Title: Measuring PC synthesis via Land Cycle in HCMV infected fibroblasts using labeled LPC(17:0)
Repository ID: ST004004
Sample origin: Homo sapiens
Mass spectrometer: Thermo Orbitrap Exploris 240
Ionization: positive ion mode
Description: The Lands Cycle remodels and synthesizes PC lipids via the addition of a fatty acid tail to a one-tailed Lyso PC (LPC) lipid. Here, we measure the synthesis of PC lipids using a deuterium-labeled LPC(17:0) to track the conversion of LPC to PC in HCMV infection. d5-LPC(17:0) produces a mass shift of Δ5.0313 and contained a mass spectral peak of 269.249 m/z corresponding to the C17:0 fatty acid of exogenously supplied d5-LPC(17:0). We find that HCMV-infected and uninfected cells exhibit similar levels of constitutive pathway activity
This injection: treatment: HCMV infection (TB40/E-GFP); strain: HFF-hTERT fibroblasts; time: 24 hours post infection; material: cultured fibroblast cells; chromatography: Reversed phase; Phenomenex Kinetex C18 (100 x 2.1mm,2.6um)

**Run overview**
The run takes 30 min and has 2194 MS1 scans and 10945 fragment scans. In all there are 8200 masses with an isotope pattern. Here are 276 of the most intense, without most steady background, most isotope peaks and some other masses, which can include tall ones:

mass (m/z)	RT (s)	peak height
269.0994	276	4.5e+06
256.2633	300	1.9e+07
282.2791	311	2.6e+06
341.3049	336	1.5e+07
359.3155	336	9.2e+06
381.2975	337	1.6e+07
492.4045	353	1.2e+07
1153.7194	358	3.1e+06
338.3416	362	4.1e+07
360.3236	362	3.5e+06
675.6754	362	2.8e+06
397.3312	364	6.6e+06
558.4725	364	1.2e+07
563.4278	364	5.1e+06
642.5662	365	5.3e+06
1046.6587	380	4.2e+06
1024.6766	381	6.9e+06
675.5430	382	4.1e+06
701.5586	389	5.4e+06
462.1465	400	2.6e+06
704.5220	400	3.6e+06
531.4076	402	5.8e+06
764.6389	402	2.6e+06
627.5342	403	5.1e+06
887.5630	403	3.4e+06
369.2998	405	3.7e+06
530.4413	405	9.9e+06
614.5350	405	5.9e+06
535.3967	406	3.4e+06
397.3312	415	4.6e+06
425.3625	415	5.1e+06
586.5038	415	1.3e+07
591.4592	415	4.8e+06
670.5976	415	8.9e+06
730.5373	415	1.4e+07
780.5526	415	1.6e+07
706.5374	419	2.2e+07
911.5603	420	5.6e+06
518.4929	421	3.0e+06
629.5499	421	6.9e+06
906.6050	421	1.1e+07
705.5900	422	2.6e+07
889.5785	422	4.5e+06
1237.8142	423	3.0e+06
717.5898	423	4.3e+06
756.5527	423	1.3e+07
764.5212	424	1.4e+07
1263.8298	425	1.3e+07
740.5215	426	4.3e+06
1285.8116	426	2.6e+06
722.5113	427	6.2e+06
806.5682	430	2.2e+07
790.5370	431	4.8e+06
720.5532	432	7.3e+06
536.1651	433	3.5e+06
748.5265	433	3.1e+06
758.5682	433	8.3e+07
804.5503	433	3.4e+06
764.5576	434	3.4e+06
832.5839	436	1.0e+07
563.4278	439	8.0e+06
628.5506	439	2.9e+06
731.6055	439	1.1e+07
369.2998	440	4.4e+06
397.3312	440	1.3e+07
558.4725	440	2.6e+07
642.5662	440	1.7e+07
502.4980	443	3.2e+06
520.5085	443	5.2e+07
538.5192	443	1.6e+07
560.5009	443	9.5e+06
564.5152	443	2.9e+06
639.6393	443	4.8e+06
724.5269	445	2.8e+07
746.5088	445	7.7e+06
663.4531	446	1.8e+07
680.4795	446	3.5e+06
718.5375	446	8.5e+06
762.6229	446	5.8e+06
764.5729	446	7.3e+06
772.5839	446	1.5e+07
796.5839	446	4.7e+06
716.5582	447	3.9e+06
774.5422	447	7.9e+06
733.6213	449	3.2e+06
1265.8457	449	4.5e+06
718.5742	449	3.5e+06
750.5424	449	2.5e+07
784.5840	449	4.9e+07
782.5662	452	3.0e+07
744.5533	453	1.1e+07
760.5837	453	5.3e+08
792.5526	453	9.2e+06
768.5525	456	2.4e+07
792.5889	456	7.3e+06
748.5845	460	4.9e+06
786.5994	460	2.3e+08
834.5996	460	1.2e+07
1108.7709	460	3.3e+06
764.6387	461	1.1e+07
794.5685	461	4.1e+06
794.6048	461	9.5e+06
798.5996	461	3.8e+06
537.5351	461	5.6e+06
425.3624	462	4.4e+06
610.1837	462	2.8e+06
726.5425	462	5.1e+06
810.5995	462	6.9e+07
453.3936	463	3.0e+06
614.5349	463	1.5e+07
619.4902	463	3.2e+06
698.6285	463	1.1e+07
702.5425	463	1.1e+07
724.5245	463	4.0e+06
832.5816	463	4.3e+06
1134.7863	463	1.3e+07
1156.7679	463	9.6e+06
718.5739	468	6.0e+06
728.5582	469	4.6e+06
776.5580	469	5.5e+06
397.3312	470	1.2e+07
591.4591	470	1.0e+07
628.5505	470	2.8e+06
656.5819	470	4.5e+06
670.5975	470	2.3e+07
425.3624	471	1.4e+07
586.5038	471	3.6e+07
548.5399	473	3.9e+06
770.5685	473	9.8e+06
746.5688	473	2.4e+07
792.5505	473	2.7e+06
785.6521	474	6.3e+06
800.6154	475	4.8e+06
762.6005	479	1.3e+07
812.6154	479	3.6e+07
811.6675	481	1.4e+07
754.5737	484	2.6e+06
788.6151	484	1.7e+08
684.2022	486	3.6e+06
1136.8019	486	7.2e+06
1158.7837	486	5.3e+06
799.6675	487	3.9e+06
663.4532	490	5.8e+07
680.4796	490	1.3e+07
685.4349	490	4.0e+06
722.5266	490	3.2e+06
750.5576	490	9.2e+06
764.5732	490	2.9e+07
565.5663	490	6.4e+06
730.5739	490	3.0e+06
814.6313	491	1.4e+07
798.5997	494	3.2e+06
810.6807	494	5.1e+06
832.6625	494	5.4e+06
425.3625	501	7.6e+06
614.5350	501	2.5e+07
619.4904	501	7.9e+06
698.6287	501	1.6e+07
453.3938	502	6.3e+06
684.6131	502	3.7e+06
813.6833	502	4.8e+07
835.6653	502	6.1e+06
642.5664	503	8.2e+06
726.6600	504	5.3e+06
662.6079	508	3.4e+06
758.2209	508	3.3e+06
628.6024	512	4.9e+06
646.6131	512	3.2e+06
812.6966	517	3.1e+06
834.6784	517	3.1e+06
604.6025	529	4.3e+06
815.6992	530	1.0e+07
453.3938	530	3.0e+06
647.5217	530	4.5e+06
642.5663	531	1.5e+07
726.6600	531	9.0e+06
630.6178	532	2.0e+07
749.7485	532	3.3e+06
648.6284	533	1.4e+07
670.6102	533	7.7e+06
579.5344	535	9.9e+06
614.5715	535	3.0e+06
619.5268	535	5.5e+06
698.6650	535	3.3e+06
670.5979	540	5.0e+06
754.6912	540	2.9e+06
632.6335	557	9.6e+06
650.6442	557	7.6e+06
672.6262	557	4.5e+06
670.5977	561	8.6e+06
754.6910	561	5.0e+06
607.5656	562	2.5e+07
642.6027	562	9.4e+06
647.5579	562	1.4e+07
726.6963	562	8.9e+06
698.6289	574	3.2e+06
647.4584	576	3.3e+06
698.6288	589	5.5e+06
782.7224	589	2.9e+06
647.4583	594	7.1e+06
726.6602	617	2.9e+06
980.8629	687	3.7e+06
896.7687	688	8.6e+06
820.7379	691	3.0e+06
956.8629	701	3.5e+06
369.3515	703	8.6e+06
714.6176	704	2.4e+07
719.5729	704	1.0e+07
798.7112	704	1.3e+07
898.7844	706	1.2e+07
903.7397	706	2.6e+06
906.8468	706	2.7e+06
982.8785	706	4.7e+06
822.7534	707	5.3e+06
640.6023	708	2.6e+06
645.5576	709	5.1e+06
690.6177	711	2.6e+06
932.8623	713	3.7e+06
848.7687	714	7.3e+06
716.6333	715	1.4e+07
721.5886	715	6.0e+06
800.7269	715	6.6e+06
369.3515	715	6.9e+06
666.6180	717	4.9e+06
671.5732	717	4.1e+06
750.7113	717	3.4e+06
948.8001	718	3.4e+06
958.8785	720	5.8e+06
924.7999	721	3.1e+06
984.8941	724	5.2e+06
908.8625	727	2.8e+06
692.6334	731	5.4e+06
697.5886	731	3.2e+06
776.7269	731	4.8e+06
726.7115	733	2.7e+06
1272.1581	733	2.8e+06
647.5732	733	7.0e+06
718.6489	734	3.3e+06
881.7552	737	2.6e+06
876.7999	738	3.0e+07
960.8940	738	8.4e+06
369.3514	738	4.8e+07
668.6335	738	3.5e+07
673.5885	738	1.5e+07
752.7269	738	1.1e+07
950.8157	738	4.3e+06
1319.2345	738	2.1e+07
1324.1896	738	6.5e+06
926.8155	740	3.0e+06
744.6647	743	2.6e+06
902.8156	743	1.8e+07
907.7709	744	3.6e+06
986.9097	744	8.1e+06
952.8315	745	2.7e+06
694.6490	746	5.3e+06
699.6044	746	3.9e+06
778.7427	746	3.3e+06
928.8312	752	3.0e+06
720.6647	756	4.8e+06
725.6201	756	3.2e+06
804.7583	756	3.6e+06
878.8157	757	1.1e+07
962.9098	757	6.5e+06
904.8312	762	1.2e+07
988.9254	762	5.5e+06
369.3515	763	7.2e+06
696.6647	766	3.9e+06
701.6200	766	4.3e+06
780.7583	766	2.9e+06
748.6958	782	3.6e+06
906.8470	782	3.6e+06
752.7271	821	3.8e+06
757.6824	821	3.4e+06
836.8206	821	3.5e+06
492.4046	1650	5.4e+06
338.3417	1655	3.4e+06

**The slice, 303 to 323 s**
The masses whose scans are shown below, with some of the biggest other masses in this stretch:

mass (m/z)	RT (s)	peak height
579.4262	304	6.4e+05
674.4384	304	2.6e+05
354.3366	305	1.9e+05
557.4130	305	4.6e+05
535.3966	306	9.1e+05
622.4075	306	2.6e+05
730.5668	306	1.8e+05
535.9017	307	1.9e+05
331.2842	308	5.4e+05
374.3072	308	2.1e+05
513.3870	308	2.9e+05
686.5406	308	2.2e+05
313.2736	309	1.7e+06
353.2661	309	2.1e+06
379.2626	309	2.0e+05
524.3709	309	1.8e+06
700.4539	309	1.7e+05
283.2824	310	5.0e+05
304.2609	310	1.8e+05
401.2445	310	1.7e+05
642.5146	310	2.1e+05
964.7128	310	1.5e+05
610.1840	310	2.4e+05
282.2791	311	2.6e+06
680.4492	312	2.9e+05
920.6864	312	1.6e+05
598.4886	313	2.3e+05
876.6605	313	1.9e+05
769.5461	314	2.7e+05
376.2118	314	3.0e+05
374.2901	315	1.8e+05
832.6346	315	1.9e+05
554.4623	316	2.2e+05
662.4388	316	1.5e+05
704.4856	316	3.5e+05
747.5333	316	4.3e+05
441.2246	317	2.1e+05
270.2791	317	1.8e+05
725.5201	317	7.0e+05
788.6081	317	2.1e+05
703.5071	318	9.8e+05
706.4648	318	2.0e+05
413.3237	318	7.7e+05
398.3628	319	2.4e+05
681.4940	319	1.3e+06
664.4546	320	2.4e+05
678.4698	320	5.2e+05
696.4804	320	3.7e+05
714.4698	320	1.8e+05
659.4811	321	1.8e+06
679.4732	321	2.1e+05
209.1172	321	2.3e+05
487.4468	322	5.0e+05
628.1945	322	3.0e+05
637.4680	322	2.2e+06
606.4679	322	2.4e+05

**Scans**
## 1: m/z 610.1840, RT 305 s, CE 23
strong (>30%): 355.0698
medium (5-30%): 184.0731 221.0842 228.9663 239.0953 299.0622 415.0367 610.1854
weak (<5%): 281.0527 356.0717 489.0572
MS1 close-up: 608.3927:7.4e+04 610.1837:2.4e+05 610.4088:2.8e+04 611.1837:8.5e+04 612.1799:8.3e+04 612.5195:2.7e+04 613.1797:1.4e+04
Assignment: Likely siloxane background ion. Estimated probability 0.95.

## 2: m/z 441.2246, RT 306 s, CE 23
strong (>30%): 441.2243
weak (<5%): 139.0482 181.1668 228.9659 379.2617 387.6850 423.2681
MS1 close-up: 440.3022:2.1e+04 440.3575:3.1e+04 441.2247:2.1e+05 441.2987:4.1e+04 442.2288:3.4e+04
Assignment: Best ion formula, uncertain: C24H34NaO6+. This ion alone may not settle the call.

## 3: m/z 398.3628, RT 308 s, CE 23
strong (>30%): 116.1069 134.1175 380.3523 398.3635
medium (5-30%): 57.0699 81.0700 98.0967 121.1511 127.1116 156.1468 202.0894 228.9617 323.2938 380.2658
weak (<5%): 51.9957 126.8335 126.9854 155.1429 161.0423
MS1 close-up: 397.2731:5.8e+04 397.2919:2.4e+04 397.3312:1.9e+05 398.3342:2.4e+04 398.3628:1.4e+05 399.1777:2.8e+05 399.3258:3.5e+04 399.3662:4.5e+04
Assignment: Losses from the precursor: H2O to 380.3523. Fragment formulas: 380.3523 C24H46NO2+, 323.2938 C21H39O2+, 134.1175 C6H16NO2+, 116.1069 C6H14NO+, 81.0700 C6H9+, 57.0699 C4H9+. A weak lead: FA 18:1 amide of diisopropanolamine, C24H47NO3, [M+H]+. Estimated probability 0.60.

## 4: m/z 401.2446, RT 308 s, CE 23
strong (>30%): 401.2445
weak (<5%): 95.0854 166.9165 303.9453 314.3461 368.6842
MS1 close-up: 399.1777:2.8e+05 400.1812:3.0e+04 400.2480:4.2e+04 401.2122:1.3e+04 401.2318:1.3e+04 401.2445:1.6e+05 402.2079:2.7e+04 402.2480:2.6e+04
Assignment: Best ion formula, uncertain: C21H38O5P+.

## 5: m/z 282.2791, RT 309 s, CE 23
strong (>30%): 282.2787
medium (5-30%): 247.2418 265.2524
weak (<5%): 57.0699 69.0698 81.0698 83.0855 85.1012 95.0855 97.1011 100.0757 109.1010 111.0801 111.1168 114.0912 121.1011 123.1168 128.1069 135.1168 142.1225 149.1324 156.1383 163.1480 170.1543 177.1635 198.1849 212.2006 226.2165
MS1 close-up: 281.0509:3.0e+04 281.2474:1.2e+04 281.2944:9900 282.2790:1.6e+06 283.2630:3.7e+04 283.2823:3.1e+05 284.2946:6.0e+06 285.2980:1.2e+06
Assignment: Losses from the precursor: NH3 to 265.2524, H2O + NH3 to 247.2418. Assigned product ions: 265.2524 C18H33O+, 247.2418 C18H31+. A weak lead: FA 18:1 amide, C18H35NO, [M+H]+. Estimated probability 0.50.

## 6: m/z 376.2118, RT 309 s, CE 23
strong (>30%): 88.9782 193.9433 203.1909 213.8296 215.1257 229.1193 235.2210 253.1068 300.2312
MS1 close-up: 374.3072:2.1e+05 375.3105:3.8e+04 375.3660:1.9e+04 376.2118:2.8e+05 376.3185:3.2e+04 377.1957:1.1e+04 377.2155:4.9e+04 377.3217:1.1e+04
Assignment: Best ion formula, uncertain: C21H30NO5+. A better scan would help confirm this.

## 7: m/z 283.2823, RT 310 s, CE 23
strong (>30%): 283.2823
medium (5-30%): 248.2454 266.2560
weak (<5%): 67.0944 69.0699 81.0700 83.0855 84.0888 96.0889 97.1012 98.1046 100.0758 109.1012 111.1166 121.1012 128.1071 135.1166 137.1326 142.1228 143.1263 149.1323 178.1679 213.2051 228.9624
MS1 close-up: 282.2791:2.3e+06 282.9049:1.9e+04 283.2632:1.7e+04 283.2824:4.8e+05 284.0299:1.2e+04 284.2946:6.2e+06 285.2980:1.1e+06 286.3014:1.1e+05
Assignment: Losses from the precursor: NH3 to 266.2560, H2O + NH3 to 248.2454. The ion is C18H36NO+. What was isolated is the M+1 isotope of that ion.

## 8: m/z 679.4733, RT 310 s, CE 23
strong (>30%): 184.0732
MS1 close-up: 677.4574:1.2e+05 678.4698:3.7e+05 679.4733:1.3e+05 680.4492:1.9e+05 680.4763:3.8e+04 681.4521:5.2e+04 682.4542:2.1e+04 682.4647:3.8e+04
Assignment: Best ion formula, uncertain: C35H69NO9P+. What was isolated is the M+1 isotope of that ion. Estimated probability 0.82.

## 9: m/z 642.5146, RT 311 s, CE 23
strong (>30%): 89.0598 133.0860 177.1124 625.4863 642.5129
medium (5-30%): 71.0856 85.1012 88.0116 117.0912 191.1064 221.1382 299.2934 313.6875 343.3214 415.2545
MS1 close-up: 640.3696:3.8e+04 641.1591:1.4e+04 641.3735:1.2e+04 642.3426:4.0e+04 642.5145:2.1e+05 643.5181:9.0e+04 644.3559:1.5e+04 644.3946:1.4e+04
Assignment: Assigned ions: 133.0860 C6H13O3+, 89.0598 C4H9O2+. Tentatively CCCCCCCCCCCCCCCOCCOCCOCCOCCOCCOCCOCCOCCOCCO or a related isomer (C33H68O10, [M+NH4]+). Estimated probability 0.52. Likely class: Organooxygen compounds.

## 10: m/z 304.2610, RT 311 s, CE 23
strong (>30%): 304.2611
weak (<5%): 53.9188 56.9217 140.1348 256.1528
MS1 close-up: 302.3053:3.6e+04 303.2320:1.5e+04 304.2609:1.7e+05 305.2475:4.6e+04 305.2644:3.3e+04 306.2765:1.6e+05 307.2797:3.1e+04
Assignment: Comes out with scan 5, and the two masses fit one molecule, C18H35NO, as [M+H]+ there and [M+Na]+ here. That would make the ion C18H35NNaO+.

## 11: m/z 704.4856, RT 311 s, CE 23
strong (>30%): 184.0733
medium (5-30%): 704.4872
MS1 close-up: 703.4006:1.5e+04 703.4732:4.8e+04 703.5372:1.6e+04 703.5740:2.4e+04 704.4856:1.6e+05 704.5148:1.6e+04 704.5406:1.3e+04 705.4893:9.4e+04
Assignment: Best ion formula, uncertain: C37H71NO9P+. This ion alone may not settle the call. Estimated probability 0.69.

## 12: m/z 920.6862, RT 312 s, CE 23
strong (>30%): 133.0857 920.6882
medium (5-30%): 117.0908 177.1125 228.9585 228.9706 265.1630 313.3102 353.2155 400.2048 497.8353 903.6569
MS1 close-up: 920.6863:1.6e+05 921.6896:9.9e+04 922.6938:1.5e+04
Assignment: Best ion formula, uncertain: C46H98NO16+. A better scan would help confirm this. Estimated probability 0.79.

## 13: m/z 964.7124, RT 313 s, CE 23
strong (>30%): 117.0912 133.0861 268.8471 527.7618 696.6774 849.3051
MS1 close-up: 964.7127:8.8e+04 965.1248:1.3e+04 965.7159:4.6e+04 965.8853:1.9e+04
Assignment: Best ion formula, uncertain: C48H102NO17+. A better scan would help confirm this.

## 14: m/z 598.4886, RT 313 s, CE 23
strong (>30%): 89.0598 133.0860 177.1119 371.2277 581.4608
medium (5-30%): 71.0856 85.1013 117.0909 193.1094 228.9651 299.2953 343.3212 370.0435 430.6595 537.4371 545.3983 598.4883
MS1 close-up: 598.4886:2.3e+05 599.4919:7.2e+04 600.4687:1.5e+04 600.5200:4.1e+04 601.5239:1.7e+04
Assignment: Fragment formulas: 581.4608 C31H65O9+, 371.2277 C16H35O9+, 299.2953 C19H39O2+, 117.0909 C6H13O2+, 85.1013 C6H13+, 71.0856 C5H11+. Tentatively CCCCCCCCCCCCCCCOCCOCCOCCOCCOCCOCCOCCOCCO or a related isomer (C31H64O9, [M+NH4]+). Estimated probability 0.64. Likely class: Organooxygen compounds.

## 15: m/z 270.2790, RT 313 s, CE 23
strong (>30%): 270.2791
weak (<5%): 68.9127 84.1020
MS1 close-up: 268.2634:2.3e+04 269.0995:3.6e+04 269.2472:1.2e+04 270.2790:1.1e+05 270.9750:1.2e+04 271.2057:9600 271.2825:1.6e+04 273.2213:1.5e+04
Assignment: Best ion formula, uncertain: C17H36NO+. A better scan would help confirm this.

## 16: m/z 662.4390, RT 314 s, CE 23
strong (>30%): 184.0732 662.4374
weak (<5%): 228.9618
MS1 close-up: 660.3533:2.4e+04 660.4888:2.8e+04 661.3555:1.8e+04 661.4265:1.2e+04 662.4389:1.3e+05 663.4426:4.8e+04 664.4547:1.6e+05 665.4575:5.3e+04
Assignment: A weak lead: PS 28:0, C34H66NO10P, [M+H-H2O]+. Estimated probability 0.51.

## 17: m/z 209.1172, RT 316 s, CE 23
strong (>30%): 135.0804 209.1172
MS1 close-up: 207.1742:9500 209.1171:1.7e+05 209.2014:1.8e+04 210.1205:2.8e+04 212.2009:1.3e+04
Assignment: Ion C12H17O3+, likely [M+H]+ of C12H16O3; structure open. Estimated probability 0.77.

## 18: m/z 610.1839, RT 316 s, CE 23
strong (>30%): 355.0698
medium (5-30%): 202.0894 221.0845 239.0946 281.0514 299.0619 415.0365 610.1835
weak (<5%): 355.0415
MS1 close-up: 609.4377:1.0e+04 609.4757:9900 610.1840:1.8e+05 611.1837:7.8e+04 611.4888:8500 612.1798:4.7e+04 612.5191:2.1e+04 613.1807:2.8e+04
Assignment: Likely siloxane background ion. Estimated probability 0.95.

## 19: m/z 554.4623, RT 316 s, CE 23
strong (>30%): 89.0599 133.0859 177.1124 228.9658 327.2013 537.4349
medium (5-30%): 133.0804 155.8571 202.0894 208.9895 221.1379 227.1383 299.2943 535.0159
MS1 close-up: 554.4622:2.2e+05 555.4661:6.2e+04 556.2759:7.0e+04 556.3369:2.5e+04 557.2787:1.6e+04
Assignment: Peaks explained: 537.4349 C29H61O8+, 327.2013 C14H31O8+, 299.2943 C19H39O2+. Ion C29H64NO8+, likely [M+NH4]+ of C29H60O8; structure open. Estimated probability 0.95. Likely class: Organooxygen compounds.
Possible structures for C29H60O8 [M+NH4]+ (probability):
CCCCCCCCCCCCCCCOCCOCCOCCOCCOCCOCCOCCO: 0.51
CC(C)CCCC(C)CCCC(C)CCOCCOCCOCCOCCOCCOCCOCCO: 0.05
not listed: 0.44

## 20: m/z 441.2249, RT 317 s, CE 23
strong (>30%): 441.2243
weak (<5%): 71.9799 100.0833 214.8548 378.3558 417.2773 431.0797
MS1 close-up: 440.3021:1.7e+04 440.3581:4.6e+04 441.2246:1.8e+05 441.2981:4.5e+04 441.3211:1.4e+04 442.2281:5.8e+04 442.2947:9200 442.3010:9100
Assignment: Best ion formula, uncertain: C24H34NaO6+. This ion alone may not settle the call.

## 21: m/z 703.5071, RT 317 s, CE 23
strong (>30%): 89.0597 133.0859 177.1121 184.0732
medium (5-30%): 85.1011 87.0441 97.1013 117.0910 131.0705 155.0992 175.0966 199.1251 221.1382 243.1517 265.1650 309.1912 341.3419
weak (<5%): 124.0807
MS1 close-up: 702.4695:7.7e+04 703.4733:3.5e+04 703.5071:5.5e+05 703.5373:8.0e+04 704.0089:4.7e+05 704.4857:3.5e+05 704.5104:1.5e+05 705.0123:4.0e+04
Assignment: Likely multiply charged ion. This ion alone may not settle the call. Estimated probability 0.90. The spectrum may be mixed.

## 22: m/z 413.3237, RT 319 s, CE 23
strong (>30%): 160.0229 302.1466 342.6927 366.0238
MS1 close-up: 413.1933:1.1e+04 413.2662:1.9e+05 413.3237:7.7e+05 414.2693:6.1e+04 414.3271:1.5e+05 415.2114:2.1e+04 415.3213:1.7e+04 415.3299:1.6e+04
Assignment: The ion is C22H46NaO5+. This ion alone may not settle the call. Much of the strong signal is not assigned to this ion.

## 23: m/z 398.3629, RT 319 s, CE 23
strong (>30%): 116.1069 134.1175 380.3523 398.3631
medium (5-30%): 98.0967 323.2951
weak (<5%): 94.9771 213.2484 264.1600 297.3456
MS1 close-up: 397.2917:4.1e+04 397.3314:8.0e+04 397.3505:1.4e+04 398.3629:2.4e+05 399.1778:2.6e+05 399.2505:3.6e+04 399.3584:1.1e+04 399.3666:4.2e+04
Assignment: Losses from the precursor: H2O to 380.3523. Fragment formulas: 380.3523 C24H46NO2+, 134.1175 C6H16NO2+, 116.1069 C6H14NO+. A weak lead: FA 18:1 amide of diisopropanolamine, C24H47NO3, [M+H]+. Estimated probability 0.62.

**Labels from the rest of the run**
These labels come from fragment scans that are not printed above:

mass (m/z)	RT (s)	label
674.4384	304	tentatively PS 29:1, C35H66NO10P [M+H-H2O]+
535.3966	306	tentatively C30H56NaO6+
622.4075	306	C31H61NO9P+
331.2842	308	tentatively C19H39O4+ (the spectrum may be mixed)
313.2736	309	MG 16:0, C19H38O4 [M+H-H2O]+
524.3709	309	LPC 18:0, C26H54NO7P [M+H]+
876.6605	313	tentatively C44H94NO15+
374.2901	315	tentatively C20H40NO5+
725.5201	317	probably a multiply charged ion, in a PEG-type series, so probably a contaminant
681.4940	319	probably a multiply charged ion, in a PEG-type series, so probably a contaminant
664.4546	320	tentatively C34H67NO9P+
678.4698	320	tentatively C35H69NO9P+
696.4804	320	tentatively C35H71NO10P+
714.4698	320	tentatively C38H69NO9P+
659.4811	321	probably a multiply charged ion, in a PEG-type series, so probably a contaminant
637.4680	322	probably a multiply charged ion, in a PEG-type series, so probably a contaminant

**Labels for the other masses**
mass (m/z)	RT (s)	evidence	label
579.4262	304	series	probably a PEG-type polymer or detergent, one of a series 44.026 Da apart in neutral mass
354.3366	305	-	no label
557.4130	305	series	probably a PEG-type polymer or detergent, one of a series 44.026 Da apart in neutral mass
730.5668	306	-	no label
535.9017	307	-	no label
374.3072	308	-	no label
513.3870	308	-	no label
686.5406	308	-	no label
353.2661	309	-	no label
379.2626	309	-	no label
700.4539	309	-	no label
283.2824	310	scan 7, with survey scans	probably an isotope peak of 282.2791
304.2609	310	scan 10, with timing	probably [M+Na]+ of the molecule that gives 282.2791 (tentatively FA 18:1 amide), usually a lab contaminant
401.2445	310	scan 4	tentatively C21H38O5P+
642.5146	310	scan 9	tentatively CCCCCCCCCCCCCCCOCCOCCOCCOCCOCCOCCOCCOCCOCCO or an isomer, C33H68O10 [M+NH4]+, usually a lab contaminant
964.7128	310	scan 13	tentatively C48H102NO17+
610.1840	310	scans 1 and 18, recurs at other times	probably a siloxane background ion (perhaps background, or a peak's tail)
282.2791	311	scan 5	tentatively FA 18:1 amide, C18H35NO [M+H]+, usually a lab contaminant
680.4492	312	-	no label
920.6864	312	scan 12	tentatively C46H98NO16+
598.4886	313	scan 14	tentatively CCCCCCCCCCCCCCCOCCOCCOCCOCCOCCOCCOCCOCCO or an isomer, C31H64O9 [M+NH4]+, usually a lab contaminant
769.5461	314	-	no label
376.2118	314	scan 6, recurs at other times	tentatively C21H30NO5+ (perhaps background, or a peak's tail)
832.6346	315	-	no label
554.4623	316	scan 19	probably C29H60O8 [M+NH4]+
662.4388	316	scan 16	tentatively PS 28:0, C34H66NO10P [M+H-H2O]+
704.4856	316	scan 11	tentatively C37H71NO9P+
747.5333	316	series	probably a PEG-type polymer or detergent, one of a series 44.026 Da apart in neutral mass
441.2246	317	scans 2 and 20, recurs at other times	tentatively C24H34NaO6+ (perhaps background, or a peak's tail)
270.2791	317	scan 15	tentatively C17H36NO+
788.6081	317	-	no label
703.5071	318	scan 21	probably a multiply charged ion, in a PEG-type series, so probably a contaminant
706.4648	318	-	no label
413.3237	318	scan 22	probably C22H46NaO5+ (the spectrum may be mixed)
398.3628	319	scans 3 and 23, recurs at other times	tentatively FA 18:1 amide of diisopropanolamine, C24H47NO3 [M+H]+, usually a lab contaminant (perhaps background, or a peak's tail)
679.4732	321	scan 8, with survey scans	probably an isotope peak of 678.4698
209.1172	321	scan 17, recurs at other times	probably C12H16O3 [M+H]+ (perhaps background, or a peak's tail)
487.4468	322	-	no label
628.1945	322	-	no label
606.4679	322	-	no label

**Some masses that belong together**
- At 311 s, 2 masses probably come from one molecule, tentatively FA 18:1 amide (C18H35NO), usually a lab contaminant: 282.2791 [M+H]+ and 304.2609 [M+Na]+.